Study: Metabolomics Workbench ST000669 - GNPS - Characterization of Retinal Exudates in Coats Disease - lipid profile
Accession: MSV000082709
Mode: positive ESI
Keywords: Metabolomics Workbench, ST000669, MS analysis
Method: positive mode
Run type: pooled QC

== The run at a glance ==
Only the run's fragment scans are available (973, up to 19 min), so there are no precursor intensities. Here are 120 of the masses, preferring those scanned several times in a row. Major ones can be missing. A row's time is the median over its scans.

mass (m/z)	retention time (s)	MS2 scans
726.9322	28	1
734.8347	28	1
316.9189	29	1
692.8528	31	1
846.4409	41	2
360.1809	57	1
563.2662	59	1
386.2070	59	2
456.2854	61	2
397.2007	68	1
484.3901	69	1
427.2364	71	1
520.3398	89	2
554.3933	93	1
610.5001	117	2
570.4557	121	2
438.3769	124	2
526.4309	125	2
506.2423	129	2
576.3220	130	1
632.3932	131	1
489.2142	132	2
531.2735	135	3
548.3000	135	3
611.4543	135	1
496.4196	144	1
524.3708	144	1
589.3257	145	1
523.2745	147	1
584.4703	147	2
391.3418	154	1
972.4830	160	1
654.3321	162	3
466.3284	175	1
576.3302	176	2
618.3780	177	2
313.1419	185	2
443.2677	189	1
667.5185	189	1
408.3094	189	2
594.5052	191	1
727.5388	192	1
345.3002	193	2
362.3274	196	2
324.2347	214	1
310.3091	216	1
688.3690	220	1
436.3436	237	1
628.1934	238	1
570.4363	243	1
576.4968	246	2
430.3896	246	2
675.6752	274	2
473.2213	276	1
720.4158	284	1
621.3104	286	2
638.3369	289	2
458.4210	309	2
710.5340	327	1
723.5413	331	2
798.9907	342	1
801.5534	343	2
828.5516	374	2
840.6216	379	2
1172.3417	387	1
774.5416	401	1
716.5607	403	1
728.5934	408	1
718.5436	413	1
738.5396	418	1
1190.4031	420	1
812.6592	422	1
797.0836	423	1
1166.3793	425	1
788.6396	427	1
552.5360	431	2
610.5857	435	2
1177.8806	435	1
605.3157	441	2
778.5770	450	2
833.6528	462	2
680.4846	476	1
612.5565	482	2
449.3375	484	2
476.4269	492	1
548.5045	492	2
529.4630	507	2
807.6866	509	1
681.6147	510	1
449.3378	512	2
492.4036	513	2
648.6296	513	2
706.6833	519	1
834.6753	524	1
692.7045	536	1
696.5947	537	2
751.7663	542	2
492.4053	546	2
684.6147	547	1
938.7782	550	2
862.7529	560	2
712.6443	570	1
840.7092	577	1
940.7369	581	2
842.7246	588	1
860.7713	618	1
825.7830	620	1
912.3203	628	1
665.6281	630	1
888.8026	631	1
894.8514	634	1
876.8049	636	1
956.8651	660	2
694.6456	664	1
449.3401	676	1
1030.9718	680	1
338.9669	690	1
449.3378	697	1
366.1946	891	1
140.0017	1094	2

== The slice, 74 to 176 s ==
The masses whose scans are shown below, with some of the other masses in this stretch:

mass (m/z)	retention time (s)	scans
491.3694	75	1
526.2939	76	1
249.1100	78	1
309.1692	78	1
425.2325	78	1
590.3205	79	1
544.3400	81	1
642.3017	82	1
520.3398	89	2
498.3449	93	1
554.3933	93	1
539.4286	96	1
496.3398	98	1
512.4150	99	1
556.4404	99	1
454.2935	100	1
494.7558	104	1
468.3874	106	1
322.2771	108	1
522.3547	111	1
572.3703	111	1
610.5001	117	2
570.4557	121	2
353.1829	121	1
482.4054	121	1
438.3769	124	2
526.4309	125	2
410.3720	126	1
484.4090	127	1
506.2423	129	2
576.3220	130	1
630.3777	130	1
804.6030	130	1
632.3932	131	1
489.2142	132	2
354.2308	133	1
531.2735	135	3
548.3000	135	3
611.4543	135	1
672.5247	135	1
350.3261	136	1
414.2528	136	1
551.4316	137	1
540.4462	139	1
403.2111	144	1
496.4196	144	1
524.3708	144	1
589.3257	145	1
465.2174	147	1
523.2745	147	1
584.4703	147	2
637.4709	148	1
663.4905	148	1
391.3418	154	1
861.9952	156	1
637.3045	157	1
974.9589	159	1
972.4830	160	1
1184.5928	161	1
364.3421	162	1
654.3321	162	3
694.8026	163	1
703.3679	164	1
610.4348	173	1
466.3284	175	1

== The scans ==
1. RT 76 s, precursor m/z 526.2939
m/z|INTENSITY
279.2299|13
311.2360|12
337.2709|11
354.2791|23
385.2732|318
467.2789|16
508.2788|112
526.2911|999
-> lysophosphatidylethanolamine; LPE 22:6; C27H44NO7P; [M+H]+.
Peak assignments: 526.2911 C27H45NO7P+ precursor; 385.2732 C25H37O3+

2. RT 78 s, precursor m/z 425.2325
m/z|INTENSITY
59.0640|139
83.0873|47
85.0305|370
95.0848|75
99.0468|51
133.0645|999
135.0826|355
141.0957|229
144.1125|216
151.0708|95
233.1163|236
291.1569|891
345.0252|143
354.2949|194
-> Small ions: 144.1125 C6H14N3O+, 95.0848 C7H11+.

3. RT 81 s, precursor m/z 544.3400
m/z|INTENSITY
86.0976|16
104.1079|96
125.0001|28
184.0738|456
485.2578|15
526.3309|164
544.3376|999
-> Level 3: LPC 20:4 | C28H50NO7P | [M+H]+. The chain is known only by its carbons and double bonds.
Peak assignments: 544.3376 C28H51NO7P+ precursor; 526.3309 C28H49NO6P+ (H2O lost); 184.0738 C5H15NO4P+; 125.0001 C2H6O4P+; 104.1079 C5H14NO+

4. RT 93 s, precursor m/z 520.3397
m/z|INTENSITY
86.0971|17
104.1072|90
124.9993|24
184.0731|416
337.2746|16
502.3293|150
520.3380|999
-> lysophosphatidylcholine; LPC 18:2; C26H50NO7P; [M+H]+.
Peak assignments: 520.3380 C26H51NO7P+ precursor; 502.3293 C26H49NO6P+ (H2O lost); 184.0731 C5H15NO4P+; 124.9993 C2H6O4P+; 104.1072 C5H14NO+; 86.0971 C5H12N+

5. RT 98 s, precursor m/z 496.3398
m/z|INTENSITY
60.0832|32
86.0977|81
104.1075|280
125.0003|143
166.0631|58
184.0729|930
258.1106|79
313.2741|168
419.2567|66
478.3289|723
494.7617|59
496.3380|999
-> Lipid: LPC 16:0 (C24H50NO7P, [M+H]+).
Peak assignments: 496.3380 C24H51NO7P+ precursor; 478.3289 C24H49NO6P+ (H2O lost); 419.2567 C21H40O6P+; 313.2741 C19H37O3+; 258.1106 C8H21NO6P+; 184.0729 C5H15NO4P+; 166.0631 C5H13NO3P+; 125.0003 C2H6O4P+; 104.1075 C5H14NO+

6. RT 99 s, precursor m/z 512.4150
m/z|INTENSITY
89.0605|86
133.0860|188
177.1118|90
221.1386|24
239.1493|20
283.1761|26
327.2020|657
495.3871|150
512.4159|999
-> Likely formula C26H54O8 ([M+NH4]+, ion C26H58NO8+). Class: Organooxygen compounds.
Chance of each structure for C26H54O8 [M+NH4]+: 0.18 Dodecylheptaglycol, CCCCCCCCCCCCOCCOCCOCCOCCOCCOCCOCCO; 0.07 CCCCCCCCCCC(C)OCCOCCOCCOCCOCCOCCOCCO (in silico); 0.06 CCCCCCCC(CCCC)OCCOCCOCCOCCOCCOCCOCCO; 0.69 other
Peak assignments: 512.4159 C26H58NO8+ precursor; 495.3871 C26H55O8+ (NH3 lost); 327.2020 C14H31O8+; 177.1118 C8H17O4+; 133.0860 C6H13O3+; 89.0605 C4H9O2+

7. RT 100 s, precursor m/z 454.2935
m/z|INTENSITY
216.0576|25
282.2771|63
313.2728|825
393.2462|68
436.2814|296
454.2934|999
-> lysophosphatidylethanolamine; LPE 16:0; C21H44NO7P; [M+H]+. Branching and the place of the chain on the backbone are not determined.
Peak assignments: 454.2934 C21H45NO7P+ precursor; 436.2814 C21H43NO6P+ (H2O lost); 313.2728 C19H37O3+

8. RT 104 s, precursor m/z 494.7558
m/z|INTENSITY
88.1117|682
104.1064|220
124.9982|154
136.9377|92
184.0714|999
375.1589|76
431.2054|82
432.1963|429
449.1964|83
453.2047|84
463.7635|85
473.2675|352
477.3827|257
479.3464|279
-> Small ions: 104.1064 C5H14NO+, 88.1117 C5H14N+.

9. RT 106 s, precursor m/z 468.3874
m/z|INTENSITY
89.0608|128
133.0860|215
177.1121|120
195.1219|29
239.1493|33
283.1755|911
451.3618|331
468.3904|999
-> Likely formula C24H50O7 ([M+NH4]+, ion C24H54NO7+). Class: Organooxygen compounds.
Chance of each structure for C24H50O7 [M+NH4]+: 0.45 Hexaethylene glycol monododecyl ether, CCCCCCCCCCCCOCCOCCOCCOCCOCCOCCO; 0.04 CCCCCCCCCCC(C)OCCOCCOCCOCCOCCOCCO (in silico); 0.03 CCCCCCCC(CCCC)OCCOCCOCCOCCOCCOCCO; 0.48 other
Peak assignments: 468.3904 C24H54NO7+ precursor; 451.3618 C24H51O7+ (NH3 lost); 283.1755 C12H27O7+

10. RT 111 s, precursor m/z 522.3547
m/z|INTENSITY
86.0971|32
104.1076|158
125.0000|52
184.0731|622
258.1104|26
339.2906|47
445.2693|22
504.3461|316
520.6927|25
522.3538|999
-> LPC 18:1, C26H52NO7P, [M+H]+; lysophosphatidylcholine by its class-specific fragments.
Peak assignments: 522.3538 C26H53NO7P+ precursor; 504.3461 C26H51NO6P+ (H2O lost); 339.2906 C21H39O3+; 258.1104 C8H21NO6P+; 184.0731 C5H15NO4P+; 125.0000 C2H6O4P+; 104.1076 C5H14NO+; 86.0971 C5H12N+

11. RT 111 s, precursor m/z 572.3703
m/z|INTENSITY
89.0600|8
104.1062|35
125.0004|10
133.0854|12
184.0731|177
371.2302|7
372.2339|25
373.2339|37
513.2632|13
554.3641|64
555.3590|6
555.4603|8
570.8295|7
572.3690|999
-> LPC 22:4, C30H54NO7P, [M+H]+; lysophosphatidylcholine by its class-specific fragments.
Peak assignments: 572.3690 C30H55NO7P+ precursor; 554.3641 C30H53NO6P+ (H2O lost); 373.2339 C16H38O7P+; 184.0731 C5H15NO4P+; 125.0004 C2H6O4P+; 104.1062 C5H14NO+

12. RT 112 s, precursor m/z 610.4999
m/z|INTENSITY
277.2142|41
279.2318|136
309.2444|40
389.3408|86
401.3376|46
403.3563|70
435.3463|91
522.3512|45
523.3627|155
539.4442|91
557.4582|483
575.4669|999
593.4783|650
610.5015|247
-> Likely formula C36H64O6 ([M+NH4]+, ion C36H68NO6+).
Peak assignments: 610.5015 C36H68NO6+ precursor; 593.4783 C36H65O6+ (NH3 lost); 575.4669 C36H63O5+ (H2O + NH3 lost); 557.4582 C36H61O4+ (2 H2O + NH3 lost); 539.4442 C36H59O3+; 435.3463 C27H47O4+; 403.3563 C27H47O2+; 389.3408 C26H45O2+; 309.2444 C19H33O3+; 279.2318 C18H31O2+

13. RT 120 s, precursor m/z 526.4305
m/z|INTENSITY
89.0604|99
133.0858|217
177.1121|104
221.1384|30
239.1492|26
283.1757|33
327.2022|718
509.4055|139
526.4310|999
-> Likely formula C27H56O8 ([M+NH4]+, ion C27H60NO8+). Class: Organooxygen compounds.
Peak assignments: 526.4310 C27H60NO8+ precursor; 509.4055 C27H57O8+ (NH3 lost); 327.2022 C14H31O8+; 283.1757 C12H27O7+

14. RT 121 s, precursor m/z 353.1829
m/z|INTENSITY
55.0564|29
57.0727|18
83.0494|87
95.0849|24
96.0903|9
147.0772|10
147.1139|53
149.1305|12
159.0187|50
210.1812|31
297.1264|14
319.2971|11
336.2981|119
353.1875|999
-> Small ions: 95.0849 C7H11+, 83.0494 C5H7O+.

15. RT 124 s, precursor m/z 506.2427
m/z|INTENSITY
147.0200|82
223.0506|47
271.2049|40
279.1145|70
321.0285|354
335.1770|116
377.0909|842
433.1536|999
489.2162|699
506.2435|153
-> Likely formula C23H38O7P2 ([M+NH4]+, ion C23H42NO7P2+).
Chance of each structure for C23H38O7P2 [M+NH4]+: 0.18 CC(C)(C)c1cc(C(C)(C)C)c(OP2OCC3(CO2)COP(=O)(O)OC3)c(C(C)(C)C)c1 (in silico); 0.82 other
Peak assignments: 506.2435 C23H42NO7P2+ precursor; 489.2162 C23H39O7P2+ (NH3 lost); 433.1536 C19H31O7P2+ (C4H11N lost); 377.0909 C15H23O7P2+; 335.1770 C19H28O3P+; 321.0285 C11H15O7P2+; 279.1145 C15H20O3P+; 271.2049 C19H27O+; 147.0200 C5H8O3P+

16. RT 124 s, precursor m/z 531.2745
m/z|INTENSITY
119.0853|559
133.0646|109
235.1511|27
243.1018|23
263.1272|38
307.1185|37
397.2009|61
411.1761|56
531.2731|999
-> Ion formula probably C33H39O6+. Another ion of the same compound would help confirm this.
Peak assignments: 531.2731 C33H39O6+ precursor; 397.2009 C24H29O5+; 307.1185 C16H19O6+; 263.1272 C15H19O4+; 243.1018 C15H15O3+; 133.0646 C9H9O+; 119.0853 C9H11+

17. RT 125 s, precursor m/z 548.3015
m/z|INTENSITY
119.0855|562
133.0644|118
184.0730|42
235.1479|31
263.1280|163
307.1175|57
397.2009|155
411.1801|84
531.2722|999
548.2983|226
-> Likely formula C33H38O6 ([M+NH4]+, ion C33H42NO6+).
Peak assignments: 548.2983 C33H42NO6+ precursor; 531.2722 C33H39O6+ (NH3 lost); 411.1801 C24H27O6+; 397.2009 C24H29O5+; 307.1175 C16H19O6+; 263.1280 C15H19O4+; 133.0644 C9H9O+; 119.0855 C9H11+

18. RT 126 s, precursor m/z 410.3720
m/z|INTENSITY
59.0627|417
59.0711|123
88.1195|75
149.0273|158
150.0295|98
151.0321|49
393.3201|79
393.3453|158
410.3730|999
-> Mass differences fit NH3 to 393.3453. Small ions: 150.0295 C6H4N3O2+.

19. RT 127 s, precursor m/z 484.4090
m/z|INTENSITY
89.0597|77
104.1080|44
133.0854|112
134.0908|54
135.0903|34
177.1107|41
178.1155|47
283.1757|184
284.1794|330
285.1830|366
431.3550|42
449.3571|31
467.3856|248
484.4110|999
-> Small ions: 104.1080 C5H14NO+, 89.0597 C4H9O2+.

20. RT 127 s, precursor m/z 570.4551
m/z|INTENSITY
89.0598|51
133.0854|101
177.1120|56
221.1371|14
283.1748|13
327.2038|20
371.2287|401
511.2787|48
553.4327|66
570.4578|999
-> Likely formula C29H60O9 ([M+NH4]+, ion C29H64NO9+). Class: Organooxygen compounds.
Chance of each structure for C29H60O9 [M+NH4]+: 0.23 CCCCCCCCCCCC(C)OCCOCCOCCOCCOCCOCCOCCOCCO; 0.06 CCCCCCCCCCCCCOCCOCCOCCOCCOCCOCCOCCOCCO; 0.03 CCCCCCC(CCCCCC)OCCOCCOCCOCCOCCOCCOCCOCCO (in silico); 0.68 other
Peak assignments: 570.4578 C29H64NO9+ precursor; 553.4327 C29H61O9+ (NH3 lost); 371.2287 C16H35O9+; 177.1120 C8H17O4+; 133.0854 C6H13O3+; 89.0598 C4H9O2+

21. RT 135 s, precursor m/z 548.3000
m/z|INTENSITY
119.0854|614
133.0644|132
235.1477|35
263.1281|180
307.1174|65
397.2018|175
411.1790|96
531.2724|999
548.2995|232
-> Likely formula C33H38O6 ([M+NH4]+, ion C33H42NO6+).
Peak assignments: 548.2995 C33H42NO6+ precursor; 531.2724 C33H39O6+ (NH3 lost); 411.1790 C24H27O6+; 397.2018 C24H29O5+; 307.1174 C16H19O6+; 263.1281 C15H19O4+; 133.0644 C9H9O+; 119.0854 C9H11+

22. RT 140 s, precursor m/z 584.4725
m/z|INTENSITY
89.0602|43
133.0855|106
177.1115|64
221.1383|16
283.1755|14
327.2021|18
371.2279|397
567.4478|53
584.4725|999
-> [M+NH4]+ of C30H62O9; a weak lead is CCCCCCCCCCCCCCOCCOCCOCCOCCOCCOCCOCCOCCO or something close to it. Class: Organooxygen compounds.
Chance of each structure for C30H62O9 [M+NH4]+: 0.39 CCCCCCCCCCCCCCOCCOCCOCCOCCOCCOCCOCCOCCO; 0.05 CCCCCCCCCCCCC(C)OCCOCCOCCOCCOCCOCCOCCOCCO (in silico); 0.56 other
Peak assignments: 584.4725 C30H66NO9+ precursor; 567.4478 C30H63O9+ (NH3 lost); 371.2279 C16H35O9+; 327.2021 C14H31O8+; 177.1115 C8H17O4+; 133.0855 C6H13O3+; 89.0602 C4H9O2+

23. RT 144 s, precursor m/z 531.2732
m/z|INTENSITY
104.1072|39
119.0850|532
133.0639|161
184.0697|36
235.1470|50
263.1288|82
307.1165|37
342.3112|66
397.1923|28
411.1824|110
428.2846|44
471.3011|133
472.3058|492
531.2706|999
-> This mass peaks at the same time as that of scan 17, and the two masses fit one molecule, C33H38O6, as [M+NH4]+ there and [M+H]+ here. Without that clue: Small ions: 119.0850 C9H11+, 104.1072 C5H14NO+.

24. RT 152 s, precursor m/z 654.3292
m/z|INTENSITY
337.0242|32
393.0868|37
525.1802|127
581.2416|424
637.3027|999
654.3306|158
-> Tentatively CC(C)(C)c1ccc(OP2(=O)OCC3(CO2)COP(=O)(Oc2ccc(C(C)(C)C)cc2C(C)(C)C)OC3)c(C(C)(C)C)c1 (C33H50O8P2, [M+NH4]+).
Chance of each structure for C33H50O8P2 [M+NH4]+: 0.63 CC(C)(C)c1ccc(OP2(=O)OCC3(CO2)COP(=O)(Oc2ccc(C(C)(C)C)cc2C(C)(C)C)OC3)c(C(C)(C)C)c1; 0.37 other
Peak assignments: 654.3306 C33H54NO8P2+ precursor; 637.3027 C33H51O8P2+ (NH3 lost); 581.2416 C29H43O8P2+ (C4H11N lost); 525.1802 C25H35O8P2+

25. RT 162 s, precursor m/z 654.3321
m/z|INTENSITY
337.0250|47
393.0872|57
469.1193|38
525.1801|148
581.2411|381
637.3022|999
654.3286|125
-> Tentatively CC(C)(C)c1ccc(OP2(=O)OCC3(CO2)COP(=O)(Oc2ccc(C(C)(C)C)cc2C(C)(C)C)OC3)c(C(C)(C)C)c1 (C33H50O8P2, [M+NH4]+).
Chance of each structure for C33H50O8P2 [M+NH4]+: 0.63 CC(C)(C)c1ccc(OP2(=O)OCC3(CO2)COP(=O)(Oc2ccc(C(C)(C)C)cc2C(C)(C)C)OC3)c(C(C)(C)C)c1; 0.37 other
Peak assignments: 654.3286 C33H54NO8P2+ precursor; 637.3022 C33H51O8P2+ (NH3 lost); 581.2411 C29H43O8P2+ (C4H11N lost); 525.1801 C25H35O8P2+; 393.0872 C15H23O8P2+

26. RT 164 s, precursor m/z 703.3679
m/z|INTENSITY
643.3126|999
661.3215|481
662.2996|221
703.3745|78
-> Candidate ion formulas, none certain: C38H55O12+, score 0.28. Mass differences fit C3H6 to 661.3215.

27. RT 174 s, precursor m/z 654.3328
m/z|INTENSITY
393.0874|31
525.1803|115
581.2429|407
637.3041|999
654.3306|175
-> Tentatively CC(C)(C)c1ccc(OP2(=O)OCC3(CO2)COP(=O)(Oc2ccc(C(C)(C)C)cc2C(C)(C)C)OC3)c(C(C)(C)C)c1 (C33H50O8P2, [M+NH4]+).
Chance of each structure for C33H50O8P2 [M+NH4]+: 0.63 CC(C)(C)c1ccc(OP2(=O)OCC3(CO2)COP(=O)(Oc2ccc(C(C)(C)C)cc2C(C)(C)C)OC3)c(C(C)(C)C)c1; 0.37 other
Peak assignments: 654.3306 C33H54NO8P2+ precursor; 637.3041 C33H51O8P2+ (NH3 lost); 581.2429 C29H43O8P2+ (C4H11N lost); 525.1803 C25H35O8P2+

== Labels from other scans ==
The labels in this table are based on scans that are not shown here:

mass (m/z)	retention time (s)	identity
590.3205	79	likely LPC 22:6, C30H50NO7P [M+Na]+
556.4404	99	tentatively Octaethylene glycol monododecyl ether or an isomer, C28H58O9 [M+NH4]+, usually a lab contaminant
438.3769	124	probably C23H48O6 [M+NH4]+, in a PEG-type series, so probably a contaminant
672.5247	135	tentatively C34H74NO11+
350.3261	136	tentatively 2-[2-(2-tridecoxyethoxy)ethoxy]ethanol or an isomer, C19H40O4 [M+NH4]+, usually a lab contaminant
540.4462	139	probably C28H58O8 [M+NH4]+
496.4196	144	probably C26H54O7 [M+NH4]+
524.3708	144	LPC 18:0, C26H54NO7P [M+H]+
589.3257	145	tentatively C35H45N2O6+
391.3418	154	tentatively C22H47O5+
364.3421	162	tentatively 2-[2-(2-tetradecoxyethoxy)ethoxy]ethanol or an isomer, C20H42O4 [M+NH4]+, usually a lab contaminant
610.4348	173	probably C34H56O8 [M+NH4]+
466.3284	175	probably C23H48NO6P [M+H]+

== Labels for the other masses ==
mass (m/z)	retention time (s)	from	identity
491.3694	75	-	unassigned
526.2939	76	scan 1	LPE 22:6, C27H44NO7P [M+H]+
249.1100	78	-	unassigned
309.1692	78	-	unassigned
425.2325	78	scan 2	unassigned
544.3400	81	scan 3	LPC 20:4, C28H50NO7P [M+H]+
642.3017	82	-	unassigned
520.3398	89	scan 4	LPC 18:2, C26H50NO7P [M+H]+
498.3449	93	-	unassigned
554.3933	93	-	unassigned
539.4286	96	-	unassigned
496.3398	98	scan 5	LPC 16:0, C24H50NO7P [M+H]+
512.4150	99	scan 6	probably C26H54O8 [M+NH4]+
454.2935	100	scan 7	LPE 16:0, C21H44NO7P [M+H]+
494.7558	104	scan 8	unassigned
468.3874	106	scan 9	probably C24H50O7 [M+NH4]+
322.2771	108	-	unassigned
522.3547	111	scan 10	LPC 18:1, C26H52NO7P [M+H]+
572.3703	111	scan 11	LPC 22:4, C30H54NO7P [M+H]+
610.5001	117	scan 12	probably C36H64O6 [M+NH4]+
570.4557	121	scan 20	probably C29H60O9 [M+NH4]+, in a PEG-type series, so probably a contaminant
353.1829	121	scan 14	unassigned
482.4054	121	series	likely an ethoxylated polymer, in a series with steps of C2H4O
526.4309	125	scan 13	probably C27H56O8 [M+NH4]+, in a PEG-type series, so probably a contaminant
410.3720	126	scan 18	unassigned
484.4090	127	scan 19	unassigned
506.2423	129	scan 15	probably C23H38O7P2 [M+NH4]+
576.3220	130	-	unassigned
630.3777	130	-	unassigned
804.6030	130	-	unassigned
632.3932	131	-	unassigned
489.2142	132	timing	probably [M+H]+ of the molecule that gives 506.2423 (C23H38O7P2)
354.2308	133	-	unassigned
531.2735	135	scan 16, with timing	probably [M+H]+ of the molecule that gives 548.3000 (C33H38O6)
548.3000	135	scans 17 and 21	probably C33H38O6 [M+NH4]+
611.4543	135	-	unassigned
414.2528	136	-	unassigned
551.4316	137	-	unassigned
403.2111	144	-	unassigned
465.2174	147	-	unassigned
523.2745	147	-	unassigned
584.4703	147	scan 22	tentatively CCCCCCCCCCCCCCOCCOCCOCCOCCOCCOCCOCCOCCO or an isomer, C30H62O9 [M+NH4]+, usually a lab contaminant
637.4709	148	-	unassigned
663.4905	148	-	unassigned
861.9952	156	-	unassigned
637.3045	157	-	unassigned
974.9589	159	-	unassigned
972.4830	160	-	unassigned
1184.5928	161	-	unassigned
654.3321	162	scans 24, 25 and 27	tentatively CC(C)(C)c1ccc(OP2(=O)OCC3(CO2)COP(=O)(Oc2ccc(C(C)(C)C)cc2C(C)(C)C)OC3)c(C(C)(C)C)c1, C33H50O8P2 [M+NH4]+, usually a lab contaminant
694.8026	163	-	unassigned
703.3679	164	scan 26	unassigned

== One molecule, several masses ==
- At 129 s, 2 masses probably come from one molecule, C23H38O7P2: 506.2423 [M+NH4]+ and 489.2142 [M+H]+.
- At 135 s, 2 masses probably come from one molecule, C33H38O6: 548.3000 [M+NH4]+ and 531.2735 [M+H]+.